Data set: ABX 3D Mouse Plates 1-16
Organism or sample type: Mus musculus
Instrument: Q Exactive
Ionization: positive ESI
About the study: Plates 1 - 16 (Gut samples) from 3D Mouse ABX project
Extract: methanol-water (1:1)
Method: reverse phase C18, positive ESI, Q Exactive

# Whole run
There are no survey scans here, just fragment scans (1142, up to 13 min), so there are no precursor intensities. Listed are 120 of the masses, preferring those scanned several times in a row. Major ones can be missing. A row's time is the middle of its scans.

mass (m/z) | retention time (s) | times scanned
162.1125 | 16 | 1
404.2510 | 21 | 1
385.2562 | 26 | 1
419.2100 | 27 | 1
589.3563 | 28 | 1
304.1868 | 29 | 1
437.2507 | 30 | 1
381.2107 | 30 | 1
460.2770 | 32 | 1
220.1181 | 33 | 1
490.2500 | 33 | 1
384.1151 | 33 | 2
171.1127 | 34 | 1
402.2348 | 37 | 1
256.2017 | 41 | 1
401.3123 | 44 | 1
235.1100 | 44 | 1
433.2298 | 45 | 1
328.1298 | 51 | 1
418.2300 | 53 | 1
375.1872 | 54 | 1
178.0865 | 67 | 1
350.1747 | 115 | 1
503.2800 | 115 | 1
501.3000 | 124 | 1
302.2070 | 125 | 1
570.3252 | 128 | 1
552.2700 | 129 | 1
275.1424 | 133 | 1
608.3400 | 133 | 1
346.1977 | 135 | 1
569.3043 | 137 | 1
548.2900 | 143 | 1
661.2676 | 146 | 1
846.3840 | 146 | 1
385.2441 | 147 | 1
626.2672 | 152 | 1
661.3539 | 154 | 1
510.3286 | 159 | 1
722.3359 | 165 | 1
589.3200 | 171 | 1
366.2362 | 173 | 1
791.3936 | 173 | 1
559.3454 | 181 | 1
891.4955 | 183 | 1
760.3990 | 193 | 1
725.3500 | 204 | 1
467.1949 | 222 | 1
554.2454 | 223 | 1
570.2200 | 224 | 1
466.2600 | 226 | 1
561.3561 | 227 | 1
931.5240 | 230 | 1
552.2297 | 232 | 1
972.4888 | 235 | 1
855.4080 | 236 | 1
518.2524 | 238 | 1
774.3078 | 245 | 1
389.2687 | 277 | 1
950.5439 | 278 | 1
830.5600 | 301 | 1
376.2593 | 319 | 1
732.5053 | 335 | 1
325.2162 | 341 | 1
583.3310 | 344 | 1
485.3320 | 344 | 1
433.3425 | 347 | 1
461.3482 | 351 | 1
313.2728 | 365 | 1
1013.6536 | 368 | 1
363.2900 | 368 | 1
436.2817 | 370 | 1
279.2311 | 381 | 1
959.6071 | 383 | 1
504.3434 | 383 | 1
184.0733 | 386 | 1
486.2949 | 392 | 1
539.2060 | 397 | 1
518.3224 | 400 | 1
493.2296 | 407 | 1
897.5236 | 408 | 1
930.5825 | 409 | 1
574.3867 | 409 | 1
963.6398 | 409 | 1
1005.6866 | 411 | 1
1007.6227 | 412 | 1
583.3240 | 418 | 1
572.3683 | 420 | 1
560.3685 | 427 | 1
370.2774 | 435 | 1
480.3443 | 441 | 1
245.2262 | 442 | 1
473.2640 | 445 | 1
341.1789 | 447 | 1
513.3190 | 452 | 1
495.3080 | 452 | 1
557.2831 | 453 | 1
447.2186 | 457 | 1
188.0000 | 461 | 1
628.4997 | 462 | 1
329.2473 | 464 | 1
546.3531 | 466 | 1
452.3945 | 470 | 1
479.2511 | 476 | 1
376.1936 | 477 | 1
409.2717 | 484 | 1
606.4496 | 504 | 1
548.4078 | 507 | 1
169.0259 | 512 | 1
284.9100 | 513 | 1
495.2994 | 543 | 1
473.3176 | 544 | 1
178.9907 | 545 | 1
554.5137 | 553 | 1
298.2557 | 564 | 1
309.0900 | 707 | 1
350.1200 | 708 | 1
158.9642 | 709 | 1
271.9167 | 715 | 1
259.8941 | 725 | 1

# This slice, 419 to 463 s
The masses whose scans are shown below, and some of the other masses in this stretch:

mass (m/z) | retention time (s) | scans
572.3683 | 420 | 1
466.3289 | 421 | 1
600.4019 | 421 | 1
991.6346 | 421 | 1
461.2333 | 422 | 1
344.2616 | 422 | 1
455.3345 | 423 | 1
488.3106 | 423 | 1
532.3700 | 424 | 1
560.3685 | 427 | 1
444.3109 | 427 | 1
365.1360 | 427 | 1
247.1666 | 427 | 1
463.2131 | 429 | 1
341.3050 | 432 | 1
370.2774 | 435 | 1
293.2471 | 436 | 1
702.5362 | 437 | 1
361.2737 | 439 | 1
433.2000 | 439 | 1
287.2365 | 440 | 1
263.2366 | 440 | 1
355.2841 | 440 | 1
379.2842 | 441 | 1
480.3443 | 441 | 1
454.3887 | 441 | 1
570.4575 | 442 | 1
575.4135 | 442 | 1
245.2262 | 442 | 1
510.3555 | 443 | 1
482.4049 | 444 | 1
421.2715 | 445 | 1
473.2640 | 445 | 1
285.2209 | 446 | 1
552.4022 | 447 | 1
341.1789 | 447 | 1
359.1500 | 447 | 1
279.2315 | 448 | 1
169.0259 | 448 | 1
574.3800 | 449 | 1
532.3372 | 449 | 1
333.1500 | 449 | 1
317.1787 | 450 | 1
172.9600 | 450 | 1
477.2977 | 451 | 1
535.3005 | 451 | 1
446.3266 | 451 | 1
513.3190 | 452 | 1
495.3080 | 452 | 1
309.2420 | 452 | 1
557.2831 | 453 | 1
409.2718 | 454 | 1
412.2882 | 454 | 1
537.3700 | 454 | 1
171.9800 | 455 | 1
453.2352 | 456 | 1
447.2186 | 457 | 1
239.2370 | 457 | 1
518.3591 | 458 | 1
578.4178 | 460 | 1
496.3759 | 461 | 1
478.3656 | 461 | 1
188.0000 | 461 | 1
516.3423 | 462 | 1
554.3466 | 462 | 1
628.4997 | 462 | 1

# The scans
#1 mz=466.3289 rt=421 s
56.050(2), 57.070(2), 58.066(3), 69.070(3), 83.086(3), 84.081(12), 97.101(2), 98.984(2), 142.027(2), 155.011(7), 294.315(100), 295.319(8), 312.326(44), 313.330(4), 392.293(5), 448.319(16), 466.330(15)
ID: The ion is C23H49NO6P+. Class: Glycerophospholipids.
Peak assignments:
- m/z 84.081 C5H10N+
- m/z 155.011 C3H8O5P+
- m/z 294.315 C20H40N+ (C3H9O6P lost)
- m/z 312.326 C20H42NO+ (C3H7O5P lost)
- m/z 392.293 C20H43NO4P+ (C3H6O2 lost)
- m/z 448.319 C23H47NO5P+ (H2O lost)
- m/z 466.330 C23H49NO6P+ precursor

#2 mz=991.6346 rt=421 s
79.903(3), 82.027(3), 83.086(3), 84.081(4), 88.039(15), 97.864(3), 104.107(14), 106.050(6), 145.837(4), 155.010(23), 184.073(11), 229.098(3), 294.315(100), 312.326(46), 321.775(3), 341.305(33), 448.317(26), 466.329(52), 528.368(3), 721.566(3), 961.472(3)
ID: Fragments with one fitting formula: 106.050 C3H8NO3+, 104.107 C5H14NO+, 88.039 C3H6NO2+.

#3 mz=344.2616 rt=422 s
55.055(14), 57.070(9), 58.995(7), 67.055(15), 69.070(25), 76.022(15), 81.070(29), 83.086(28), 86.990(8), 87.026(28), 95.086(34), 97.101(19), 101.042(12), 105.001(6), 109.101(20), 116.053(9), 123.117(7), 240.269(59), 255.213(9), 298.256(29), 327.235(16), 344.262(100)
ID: C19H38NO2S+; most likely C19H37NO2S as [M+H]+. No structure assigned. Class: Carboxylic acids and derivatives.
Peak assignments:
- m/z 55.055 C4H7+
- m/z 57.070 C4H9+
- m/z 58.995 C2H3S+
- m/z 67.055 C5H7+
- m/z 69.070 C5H9+
- m/z 76.022 C2H6NS+
- m/z 81.070 C6H9+
- m/z 83.086 C6H11+
- m/z 86.990 C3H3OS+
- m/z 87.026 C4H7S+
- m/z 95.086 C7H11+
- m/z 97.101 C7H13+
- m/z 101.042 C5H9S+
- m/z 105.001 C3H5O2S+
- m/z 109.101 C8H13+
- m/z 116.053 C5H10NS+
- m/z 123.117 C9H15+
- m/z 240.269 C16H34N+ (C3H4O2S lost)
- m/z 298.256 C18H36NS+ (CH2O2 lost)
- m/z 327.235 C19H35O2S+ (NH3 lost)
- m/z 344.262 C19H38NO2S+ precursor
Possible structures for C19H37NO2S [M+H]+ (probability):
- CCCCCCCCCCCCCCCC1NC(C(=O)O)CS1 (in silico): 0.21
- other: 0.79

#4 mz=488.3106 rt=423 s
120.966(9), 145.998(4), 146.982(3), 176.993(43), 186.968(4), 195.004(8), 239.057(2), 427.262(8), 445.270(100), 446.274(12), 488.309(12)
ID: Probably LPE O-18:1, C23H48NO6P, as [M+Na]+.
Peak assignments:
- m/z 145.998 C2H6NNaO3P+
- m/z 176.993 C3H7NaO5P+
- m/z 195.004 C3H9NaO6P+
- m/z 445.270 C21H43NaO6P+ (C2H5N lost)
- m/z 488.309 C23H48NNaO6P+ precursor

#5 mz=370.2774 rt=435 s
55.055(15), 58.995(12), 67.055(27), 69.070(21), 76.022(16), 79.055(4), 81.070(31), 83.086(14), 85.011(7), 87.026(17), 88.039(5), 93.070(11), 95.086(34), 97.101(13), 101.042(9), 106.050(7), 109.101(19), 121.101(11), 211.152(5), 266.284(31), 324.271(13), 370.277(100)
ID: Best ion formula, uncertain: C21H40NO2S+.
Peak assignments:
- m/z 55.055 C4H7+
- m/z 58.995 C2H3S+
- m/z 67.055 C5H7+
- m/z 69.070 C5H9+
- m/z 76.022 C2H6NS+
- m/z 79.055 C6H7+
- m/z 81.070 C6H9+
- m/z 83.086 C6H11+
- m/z 85.011 C4H5S+
- m/z 87.026 C4H7S+
- m/z 88.039 C3H6NO2+
- m/z 93.070 C7H9+
- m/z 95.086 C7H11+
- m/z 97.101 C7H13+
- m/z 101.042 C5H9S+
- m/z 109.101 C8H13+
- m/z 121.101 C9H13+
- m/z 211.152 C13H23S+ (C8H17NO2 lost)
- m/z 266.284 C18H36N+ (C3H4O2S lost)
- m/z 324.271 C20H38NS+ (CH2O2 lost)
- m/z 370.277 C21H40NO2S+ precursor
Possible structures for C21H39NO2S [M+H]+ (probability):
- CCCCCCCCC=CCCCCCCCC1NC(C(=O)O)CS1 (in silico): 0.16
- other: 0.84

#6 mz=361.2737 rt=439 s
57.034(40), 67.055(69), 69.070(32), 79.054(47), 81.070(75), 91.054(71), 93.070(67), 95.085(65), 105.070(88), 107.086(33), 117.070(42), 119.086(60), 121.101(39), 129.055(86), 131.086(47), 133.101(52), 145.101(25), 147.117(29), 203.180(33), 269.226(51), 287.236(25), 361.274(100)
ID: Probably MG 20:4, C23H38O4, as [M+H-H2O]+.
Peak assignments:
- m/z 57.034 C3H5O+
- m/z 67.055 C5H7+
- m/z 69.070 C5H9+
- m/z 79.054 C6H7+
- m/z 81.070 C6H9+
- m/z 91.054 C7H7+
- m/z 93.070 C7H9+
- m/z 95.085 C7H11+
- m/z 105.070 C8H9+
- m/z 107.086 C8H11+
- m/z 117.070 C9H9+
- m/z 119.086 C9H11+
- m/z 121.101 C9H13+
- m/z 129.055 C6H9O3+
- m/z 131.086 C10H11+
- m/z 133.101 C10H13+
- m/z 145.101 C11H13+
- m/z 147.117 C11H15+
- m/z 203.180 C15H23+ (C8H14O3 lost)
- m/z 269.226 C20H29+ (C3H8O3 lost)
- m/z 287.236 C20H31O+ (C3H6O2 lost)
- m/z 361.274 C23H37O3+ precursor

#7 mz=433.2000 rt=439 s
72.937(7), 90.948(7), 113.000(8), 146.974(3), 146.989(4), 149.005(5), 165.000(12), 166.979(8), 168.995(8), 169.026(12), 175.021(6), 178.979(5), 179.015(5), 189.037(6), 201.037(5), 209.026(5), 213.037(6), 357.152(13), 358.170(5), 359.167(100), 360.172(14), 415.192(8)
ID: Reads as iron adduct ion (FeC18H37N2O6+).

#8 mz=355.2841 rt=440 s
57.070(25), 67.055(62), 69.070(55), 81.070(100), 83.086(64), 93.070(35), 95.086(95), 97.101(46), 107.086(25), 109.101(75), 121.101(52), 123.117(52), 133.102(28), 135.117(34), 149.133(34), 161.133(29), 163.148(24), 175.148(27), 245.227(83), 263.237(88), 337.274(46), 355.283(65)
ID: C21H39O4+; most likely C21H38O4 as [M+H]+. No structure assigned.
Peak assignments:
- m/z 57.070 C4H9+
- m/z 67.055 C5H7+
- m/z 69.070 C5H9+
- m/z 81.070 C6H9+
- m/z 83.086 C6H11+
- m/z 93.070 C7H9+
- m/z 95.086 C7H11+
- m/z 97.101 C7H13+
- m/z 107.086 C8H11+
- m/z 109.101 C8H13+
- m/z 121.101 C9H13+
- m/z 123.117 C9H15+
- m/z 133.102 C10H13+
- m/z 135.117 C10H15+
- m/z 149.133 C11H17+
- m/z 161.133 C12H17+
- m/z 163.148 C12H19+ (C9H20O4 lost)
- m/z 175.148 C13H19+
- m/z 245.227 C18H29+
- m/z 263.237 C18H31O+ (C3H8O3 lost)
- m/z 337.274 C21H37O3+ (H2O lost)
- m/z 355.283 C21H39O4+ precursor

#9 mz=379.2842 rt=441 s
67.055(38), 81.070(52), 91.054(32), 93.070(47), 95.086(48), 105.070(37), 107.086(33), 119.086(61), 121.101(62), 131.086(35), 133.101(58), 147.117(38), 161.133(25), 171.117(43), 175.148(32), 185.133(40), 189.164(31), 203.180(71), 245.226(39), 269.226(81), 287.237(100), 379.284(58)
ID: Comes out with scan 6, and together they fit one molecule, C23H38O4, as [M+H-H2O]+ there and [M+H]+ here. That would make the ion C23H39O4+.
Peak assignments:
- m/z 67.055 C5H7+
- m/z 81.070 C6H9+
- m/z 91.054 C7H7+
- m/z 93.070 C7H9+
- m/z 95.086 C7H11+
- m/z 105.070 C8H9+
- m/z 107.086 C8H11+
- m/z 119.086 C9H11+
- m/z 121.101 C9H13+
- m/z 131.086 C10H11+
- m/z 133.101 C10H13+
- m/z 147.117 C11H15+
- m/z 161.133 C12H17+
- m/z 171.117 C13H15+
- m/z 175.148 C13H19+
- m/z 185.133 C14H17+
- m/z 189.164 C14H21+ (C9H18O4 lost)
- m/z 203.180 C15H23+ (C8H16O4 lost)
- m/z 245.226 C18H29+ (C5H10O4 lost)
- m/z 269.226 C20H29+
- m/z 287.237 C20H31O+ (C3H8O3 lost)
- m/z 379.284 C23H39O4+ precursor

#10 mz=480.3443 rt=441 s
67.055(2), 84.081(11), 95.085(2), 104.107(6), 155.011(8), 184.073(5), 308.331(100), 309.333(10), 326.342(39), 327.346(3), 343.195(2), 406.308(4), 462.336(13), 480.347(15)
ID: Probably LPE O-19:1, C24H50NO6P, as [M+H]+.
Peak assignments:
- m/z 84.081 C5H10N+
- m/z 104.107 C5H14NO+
- m/z 155.011 C3H8O5P+
- m/z 184.073 C5H15NO4P+
- m/z 308.331 C21H42N+ (C3H9O6P lost)
- m/z 326.342 C21H44NO+ (C3H7O5P lost)
- m/z 406.308 C21H45NO4P+ (C3H6O2 lost)
- m/z 462.336 C24H49NO5P+ (H2O lost)
- m/z 480.347 C24H51NO6P+ precursor

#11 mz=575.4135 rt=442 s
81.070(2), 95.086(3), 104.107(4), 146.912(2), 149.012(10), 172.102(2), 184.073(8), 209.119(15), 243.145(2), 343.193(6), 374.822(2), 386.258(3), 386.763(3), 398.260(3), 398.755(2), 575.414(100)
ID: Fragments with one fitting formula: 104.107 C5H14NO+, 95.086 C7H11+, 81.070 C6H9+.

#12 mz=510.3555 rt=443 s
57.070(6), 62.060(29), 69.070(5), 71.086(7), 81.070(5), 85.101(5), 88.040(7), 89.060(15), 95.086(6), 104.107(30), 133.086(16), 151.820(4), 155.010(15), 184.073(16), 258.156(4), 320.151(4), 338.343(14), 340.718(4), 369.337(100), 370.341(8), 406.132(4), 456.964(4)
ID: The ion is C25H53NO7P+. Class: Glycerophospholipids.
Peak assignments:
- m/z 57.070 C4H9+
- m/z 62.060 C2H8NO+
- m/z 69.070 C5H9+
- m/z 71.086 C5H11+
- m/z 81.070 C6H9+
- m/z 85.101 C6H13+
- m/z 88.040 C3H6NO2+
- m/z 95.086 C7H11+
- m/z 104.107 C5H14NO+
- m/z 155.010 C3H8O5P+
- m/z 184.073 C5H15NO4P+
- m/z 338.343 C22H44NO+ (C3H9O6P lost)
- m/z 369.337 C23H45O3+ (C2H8NO4P lost)

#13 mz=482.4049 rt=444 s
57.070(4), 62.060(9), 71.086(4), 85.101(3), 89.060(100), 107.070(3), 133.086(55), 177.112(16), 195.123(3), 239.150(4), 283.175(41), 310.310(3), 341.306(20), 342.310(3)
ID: C25H56NO7+; most likely C25H52O7 as [M+NH4]+. No structure assigned. Class: Organooxygen compounds.
Peak assignments:
- m/z 71.086 C5H11+
- m/z 283.175 C12H27O7+ (C13H29N lost)
Possible structures for C25H52O7 [M+NH4]+ (probability):
- CCCCCCCCCCCCCOCCOCCOCCOCCOCCOCCO: 0.27
- CCCCCCCCCCCC(C)OCCOCCOCCOCCOCCOCCO (in silico): 0.08
- other: 0.65

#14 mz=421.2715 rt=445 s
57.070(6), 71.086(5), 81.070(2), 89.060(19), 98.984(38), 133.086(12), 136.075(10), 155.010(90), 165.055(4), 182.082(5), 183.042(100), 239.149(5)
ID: Best ion formula, uncertain: C21H42O6P+. A better scan would help confirm this.
Peak assignments:
- m/z 57.070 C4H9+
- m/z 71.086 C5H11+
- m/z 98.984 H4O4P+
- m/z 155.010 C3H8O5P+
- m/z 165.055 C9H9O3+
- m/z 183.042 C5H12O5P+
Possible structures for C21H41O6P [M+H]+ (probability):
- CPA(18:0/0:0), CCCCCCCCCCCCCCCCCC(=O)OCC1COP(=O)(O)O1: 0.26
- other: 0.74

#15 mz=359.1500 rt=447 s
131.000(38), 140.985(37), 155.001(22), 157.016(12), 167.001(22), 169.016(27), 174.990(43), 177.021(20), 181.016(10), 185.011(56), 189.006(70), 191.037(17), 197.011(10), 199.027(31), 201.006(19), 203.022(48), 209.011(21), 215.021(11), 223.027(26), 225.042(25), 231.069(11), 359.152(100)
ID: Likely metal adduct ion.

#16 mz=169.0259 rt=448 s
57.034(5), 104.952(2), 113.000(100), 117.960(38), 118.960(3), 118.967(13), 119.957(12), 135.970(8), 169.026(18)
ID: C4H10O5P+; most likely C4H9O5P as [M+H]+. No structure assigned. Class: Organic phosphoric acids and derivatives. A better scan would help confirm this.
Peak assignments:
- m/z 57.034 C3H5O+ (CH5O4P lost)
- m/z 113.000 CH6O4P+ (C3H4O lost)
- m/z 169.026 C4H10O5P+ precursor
Possible structures for C4H9O5P [M+H]+ (probability):
- methyl oxiran-2-ylmethyl hydrogen phosphate, COP(=O)(O)OCC1CO1: 0.12
- COP1(=O)OCC(O)CO1: 0.03
- other: 0.85

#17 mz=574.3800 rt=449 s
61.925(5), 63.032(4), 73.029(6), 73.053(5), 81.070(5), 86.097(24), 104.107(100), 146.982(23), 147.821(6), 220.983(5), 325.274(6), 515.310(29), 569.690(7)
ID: Fragments with one fitting formula: 104.107 C5H14NO+, 86.097 C5H12N+, 81.070 C6H9+, 73.029 C3H5O2+.

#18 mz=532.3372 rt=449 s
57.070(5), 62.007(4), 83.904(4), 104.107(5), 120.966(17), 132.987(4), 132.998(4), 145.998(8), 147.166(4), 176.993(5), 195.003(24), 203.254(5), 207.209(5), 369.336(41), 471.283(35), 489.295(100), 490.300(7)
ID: Tentatively the lipid LPE 20:0 (C25H52NO7P, [M+Na]+).
Peak assignments:
- m/z 57.070 C4H9+
- m/z 104.107 C5H14NO+
- m/z 145.998 C2H6NNaO3P+
- m/z 176.993 C3H7NaO5P+
- m/z 195.003 C3H9NaO6P+
- m/z 369.336 C23H45O3+ (C2H7NNaO4P lost)
- m/z 489.295 C23H47NaO7P+ (C2H5N lost)

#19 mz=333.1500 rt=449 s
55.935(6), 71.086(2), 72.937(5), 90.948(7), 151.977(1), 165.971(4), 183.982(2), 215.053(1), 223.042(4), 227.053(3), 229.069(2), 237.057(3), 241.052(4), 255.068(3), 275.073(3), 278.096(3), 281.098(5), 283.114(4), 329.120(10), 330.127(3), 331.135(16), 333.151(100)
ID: Reads as iron adduct ion (FeC16H27N3O+).

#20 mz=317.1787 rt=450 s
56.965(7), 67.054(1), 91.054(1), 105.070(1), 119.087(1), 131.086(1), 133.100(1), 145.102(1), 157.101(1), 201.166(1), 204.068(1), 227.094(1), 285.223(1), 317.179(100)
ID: Fragments with one fitting formula: 157.101 C12H13+, 145.102 C11H13+, 105.070 C8H9+, 91.054 C7H7+, 67.054 C5H7+.

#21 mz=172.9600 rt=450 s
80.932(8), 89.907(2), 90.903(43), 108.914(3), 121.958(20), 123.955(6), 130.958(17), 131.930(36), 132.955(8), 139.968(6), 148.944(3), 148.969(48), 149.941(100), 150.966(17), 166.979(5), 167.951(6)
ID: Likely inorganic or metal-containing ion.

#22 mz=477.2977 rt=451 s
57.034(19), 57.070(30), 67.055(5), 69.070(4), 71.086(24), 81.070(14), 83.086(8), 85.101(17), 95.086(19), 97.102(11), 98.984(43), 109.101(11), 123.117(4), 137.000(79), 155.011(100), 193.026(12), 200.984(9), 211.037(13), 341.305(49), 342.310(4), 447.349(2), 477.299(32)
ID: Best ion formula, uncertain: C24H46O7P+. This ion alone may not settle the call.
Peak assignments:
- m/z 57.034 C3H5O+
- m/z 57.070 C4H9+
- m/z 67.055 C5H7+
- m/z 71.086 C5H11+
- m/z 81.070 C6H9+
- m/z 83.086 C6H11+
- m/z 85.101 C6H13+
- m/z 95.086 C7H11+
- m/z 97.102 C7H13+
- m/z 98.984 H4O4P+
- m/z 109.101 C8H13+
- m/z 137.000 C3H6O4P+
- m/z 155.011 C3H8O5P+
- m/z 193.026 C6H10O5P+
- m/z 211.037 C6H12O6P+
- m/z 341.305 C21H41O3+ (C3H5O4P lost)
- m/z 477.299 C24H46O7P+ precursor

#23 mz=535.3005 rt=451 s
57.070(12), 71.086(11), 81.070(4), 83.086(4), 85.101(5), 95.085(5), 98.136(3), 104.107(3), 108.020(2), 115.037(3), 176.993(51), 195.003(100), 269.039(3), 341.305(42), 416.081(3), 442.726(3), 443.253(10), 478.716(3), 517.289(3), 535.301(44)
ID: [M+Na]+ of LPG 18:0, C24H49O9P.
Peak assignments:
- m/z 57.070 C4H9+
- m/z 71.086 C5H11+
- m/z 85.101 C6H13+
- m/z 95.085 C7H11+
- m/z 176.993 C3H7NaO5P+
- m/z 195.003 C3H9NaO6P+
- m/z 341.305 C21H41O3+ (C3H8NaO6P lost)
- m/z 443.253 C21H41NaO6P+ (C3H8O3 lost)
- m/z 535.301 C24H49NaO9P+ precursor

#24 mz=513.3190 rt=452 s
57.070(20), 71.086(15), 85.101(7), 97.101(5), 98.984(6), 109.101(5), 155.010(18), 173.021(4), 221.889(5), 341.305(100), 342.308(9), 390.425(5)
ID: Appears at about the same time as scan 23, and together they fit one molecule, C24H49O9P, as [M+Na]+ there and [M+H]+ here. Probably LPG 18:0, C24H49O9P, as [M+H]+.
Peak assignments:
- m/z 57.070 C4H9+
- m/z 71.086 C5H11+
- m/z 85.101 C6H13+
- m/z 97.101 C7H13+
- m/z 98.984 H4O4P+
- m/z 109.101 C8H13+
- m/z 155.010 C3H8O5P+
- m/z 341.305 C21H41O3+ (C3H9O6P lost)

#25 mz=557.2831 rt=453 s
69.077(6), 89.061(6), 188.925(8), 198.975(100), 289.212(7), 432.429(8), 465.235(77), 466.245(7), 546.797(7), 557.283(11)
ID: Comes out with scan 23, and the two masses fit one molecule, C24H49O9P, as [M+Na]+ there and [M+2Na-H]+ here. Without that clue: Formula candidates: C28H42N2NaO8+ 0.25.

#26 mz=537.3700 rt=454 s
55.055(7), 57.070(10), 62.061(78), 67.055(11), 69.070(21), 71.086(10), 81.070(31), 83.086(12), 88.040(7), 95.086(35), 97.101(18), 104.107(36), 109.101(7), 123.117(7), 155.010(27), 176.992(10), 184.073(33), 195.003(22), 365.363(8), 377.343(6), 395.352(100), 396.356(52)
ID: Fragments with one fitting formula: 123.117 C9H15+, 109.101 C8H13+, 104.107 C5H14NO+, 97.101 C7H13+, 95.086 C7H11+, 88.040 C3H6NO2+, 83.086 C6H11+, 81.070 C6H9+, 71.086 C5H11+, 69.070 C5H9+, 67.055 C5H7+, 62.061 C2H8NO+, 57.070 C4H9+, 55.055 C4H7+.

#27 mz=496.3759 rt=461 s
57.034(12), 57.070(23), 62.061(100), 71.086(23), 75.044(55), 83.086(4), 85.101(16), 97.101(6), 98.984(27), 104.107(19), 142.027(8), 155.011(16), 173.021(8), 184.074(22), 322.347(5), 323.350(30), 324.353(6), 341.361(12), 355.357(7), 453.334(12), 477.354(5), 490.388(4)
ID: The ion is C25H55NO6P+. Class: Glycerophospholipids.
Peak assignments:
- m/z 57.034 C3H5O+
- m/z 57.070 C4H9+
- m/z 62.061 C2H8NO+
- m/z 71.086 C5H11+
- m/z 75.044 C3H7O2+
- m/z 83.086 C6H11+
- m/z 85.101 C6H13+
- m/z 97.101 C7H13+
- m/z 98.984 H4O4P+
- m/z 104.107 C5H14NO+
- m/z 142.027 C2H9NO4P+
- m/z 155.011 C3H8O5P+
- m/z 173.021 C3H10O6P+
- m/z 184.074 C5H15NO4P+
- m/z 322.347 C22H44N+
- m/z 355.357 C23H47O2+ (C2H8NO4P lost)
- m/z 453.334 C23H50O6P+ (C2H5N lost)

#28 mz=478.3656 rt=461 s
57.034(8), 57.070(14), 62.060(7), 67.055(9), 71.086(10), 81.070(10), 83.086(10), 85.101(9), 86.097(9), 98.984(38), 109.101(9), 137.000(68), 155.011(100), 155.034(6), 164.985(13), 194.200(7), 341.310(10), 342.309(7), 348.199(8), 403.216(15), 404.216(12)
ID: Best ion formula, uncertain: C25H53NO5P+. This ion alone may not settle the call.
Peak assignments:
- m/z 57.034 C3H5O+
- m/z 57.070 C4H9+
- m/z 62.060 C2H8NO+
- m/z 67.055 C5H7+
- m/z 71.086 C5H11+
- m/z 81.070 C6H9+
- m/z 83.086 C6H11+
- m/z 85.101 C6H13+
- m/z 86.097 C5H12N+
- m/z 98.984 H4O4P+
- m/z 109.101 C8H13+
- m/z 137.000 C3H6O4P+
- m/z 155.011 C3H8O5P+

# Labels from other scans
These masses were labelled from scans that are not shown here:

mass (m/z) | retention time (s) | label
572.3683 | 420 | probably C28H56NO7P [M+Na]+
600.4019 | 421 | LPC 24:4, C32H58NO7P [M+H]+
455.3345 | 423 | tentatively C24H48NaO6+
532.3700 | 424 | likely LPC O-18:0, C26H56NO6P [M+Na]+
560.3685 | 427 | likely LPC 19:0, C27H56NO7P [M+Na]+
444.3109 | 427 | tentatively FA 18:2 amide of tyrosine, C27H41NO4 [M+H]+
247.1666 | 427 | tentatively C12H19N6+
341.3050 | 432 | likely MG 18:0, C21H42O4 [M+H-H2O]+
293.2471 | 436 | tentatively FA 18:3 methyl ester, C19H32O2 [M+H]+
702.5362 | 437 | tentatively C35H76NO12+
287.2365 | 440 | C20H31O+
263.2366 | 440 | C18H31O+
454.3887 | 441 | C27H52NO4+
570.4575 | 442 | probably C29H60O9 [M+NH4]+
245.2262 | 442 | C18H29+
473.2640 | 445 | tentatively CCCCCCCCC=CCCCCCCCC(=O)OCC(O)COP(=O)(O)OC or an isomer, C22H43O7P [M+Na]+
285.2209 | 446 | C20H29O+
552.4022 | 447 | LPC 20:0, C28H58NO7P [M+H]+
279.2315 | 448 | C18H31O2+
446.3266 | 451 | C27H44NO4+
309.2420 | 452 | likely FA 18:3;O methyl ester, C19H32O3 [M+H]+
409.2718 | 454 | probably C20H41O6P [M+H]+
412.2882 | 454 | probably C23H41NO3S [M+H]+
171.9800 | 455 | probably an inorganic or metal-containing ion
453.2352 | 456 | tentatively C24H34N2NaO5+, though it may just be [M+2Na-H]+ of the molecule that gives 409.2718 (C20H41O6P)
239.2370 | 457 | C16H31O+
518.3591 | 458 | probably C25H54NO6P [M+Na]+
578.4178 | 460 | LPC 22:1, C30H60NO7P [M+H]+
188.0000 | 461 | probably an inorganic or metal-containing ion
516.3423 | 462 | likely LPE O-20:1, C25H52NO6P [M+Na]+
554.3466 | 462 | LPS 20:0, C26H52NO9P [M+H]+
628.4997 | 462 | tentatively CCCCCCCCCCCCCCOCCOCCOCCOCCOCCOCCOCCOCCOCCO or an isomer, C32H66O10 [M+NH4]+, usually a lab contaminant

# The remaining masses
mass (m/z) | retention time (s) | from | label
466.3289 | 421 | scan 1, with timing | probably [M+H]+ of the molecule that gives 488.3106 (likely LPE O-18:1)
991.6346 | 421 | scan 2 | unknown
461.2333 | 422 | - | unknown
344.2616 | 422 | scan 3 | probably C19H37NO2S [M+H]+
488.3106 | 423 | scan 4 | likely LPE O-18:1, C23H48NO6P [M+Na]+
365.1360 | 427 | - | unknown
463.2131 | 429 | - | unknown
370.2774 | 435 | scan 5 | tentatively C21H40NO2S+
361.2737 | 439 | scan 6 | likely MG 20:4, C23H38O4 [M+H-H2O]+
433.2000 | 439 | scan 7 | probably an iron adduct ion
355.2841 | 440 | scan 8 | probably C21H38O4 [M+H]+
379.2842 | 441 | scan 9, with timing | probably [M+H]+ of the molecule that gives 361.2737 (likely MG 20:4)
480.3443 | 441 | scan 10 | likely LPE O-19:1, C24H50NO6P [M+H]+
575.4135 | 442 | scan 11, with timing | probably [M+Na]+ of the molecule that gives 570.4575 (C29H60O9)
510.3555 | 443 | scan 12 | C25H53NO7P+
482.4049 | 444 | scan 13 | probably C25H52O7 [M+NH4]+
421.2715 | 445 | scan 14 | tentatively C21H42O6P+
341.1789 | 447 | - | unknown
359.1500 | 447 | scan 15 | probably a metal adduct ion
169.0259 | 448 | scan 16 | probably C4H9O5P [M+H]+
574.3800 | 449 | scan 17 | unknown
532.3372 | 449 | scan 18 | tentatively LPE 20:0, C25H52NO7P [M+Na]+
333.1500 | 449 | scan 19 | probably an iron adduct ion
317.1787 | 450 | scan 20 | unknown
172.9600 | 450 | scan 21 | probably an inorganic or metal-containing ion
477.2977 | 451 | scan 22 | tentatively C24H46O7P+
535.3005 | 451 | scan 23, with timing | probably [M+Na]+ of the molecule that gives 513.3190 (likely LPG 18:0)
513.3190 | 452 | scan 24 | likely LPG 18:0, C24H49O9P [M+H]+
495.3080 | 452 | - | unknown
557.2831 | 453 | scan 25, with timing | probably [M+2Na-H]+ of the molecule that gives 513.3190 (likely LPG 18:0)
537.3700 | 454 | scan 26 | unknown
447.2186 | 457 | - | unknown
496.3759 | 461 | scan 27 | C25H55NO6P+
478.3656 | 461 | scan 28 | tentatively C25H53NO5P+

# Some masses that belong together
- At 423 s, 2 masses probably come from one molecule, likely LPE O-18:1 (C23H48NO6P): 488.3106 [M+Na]+ and 466.3289 [M+H]+.
- At 439 s, 2 masses probably come from one molecule, likely MG 20:4 (C23H38O4): 361.2737 [M+H-H2O]+ and 379.2842 [M+H]+.
- At 442 s, 2 masses probably come from one molecule, C29H60O9: 570.4575 [M+NH4]+ and 575.4135 [M+Na]+.
- At 452 s, 3 masses probably come from one molecule, likely LPG 18:0 (C24H49O9P): 513.3190 [M+H]+, 535.3005 [M+Na]+ and 557.2831 [M+2Na-H]+.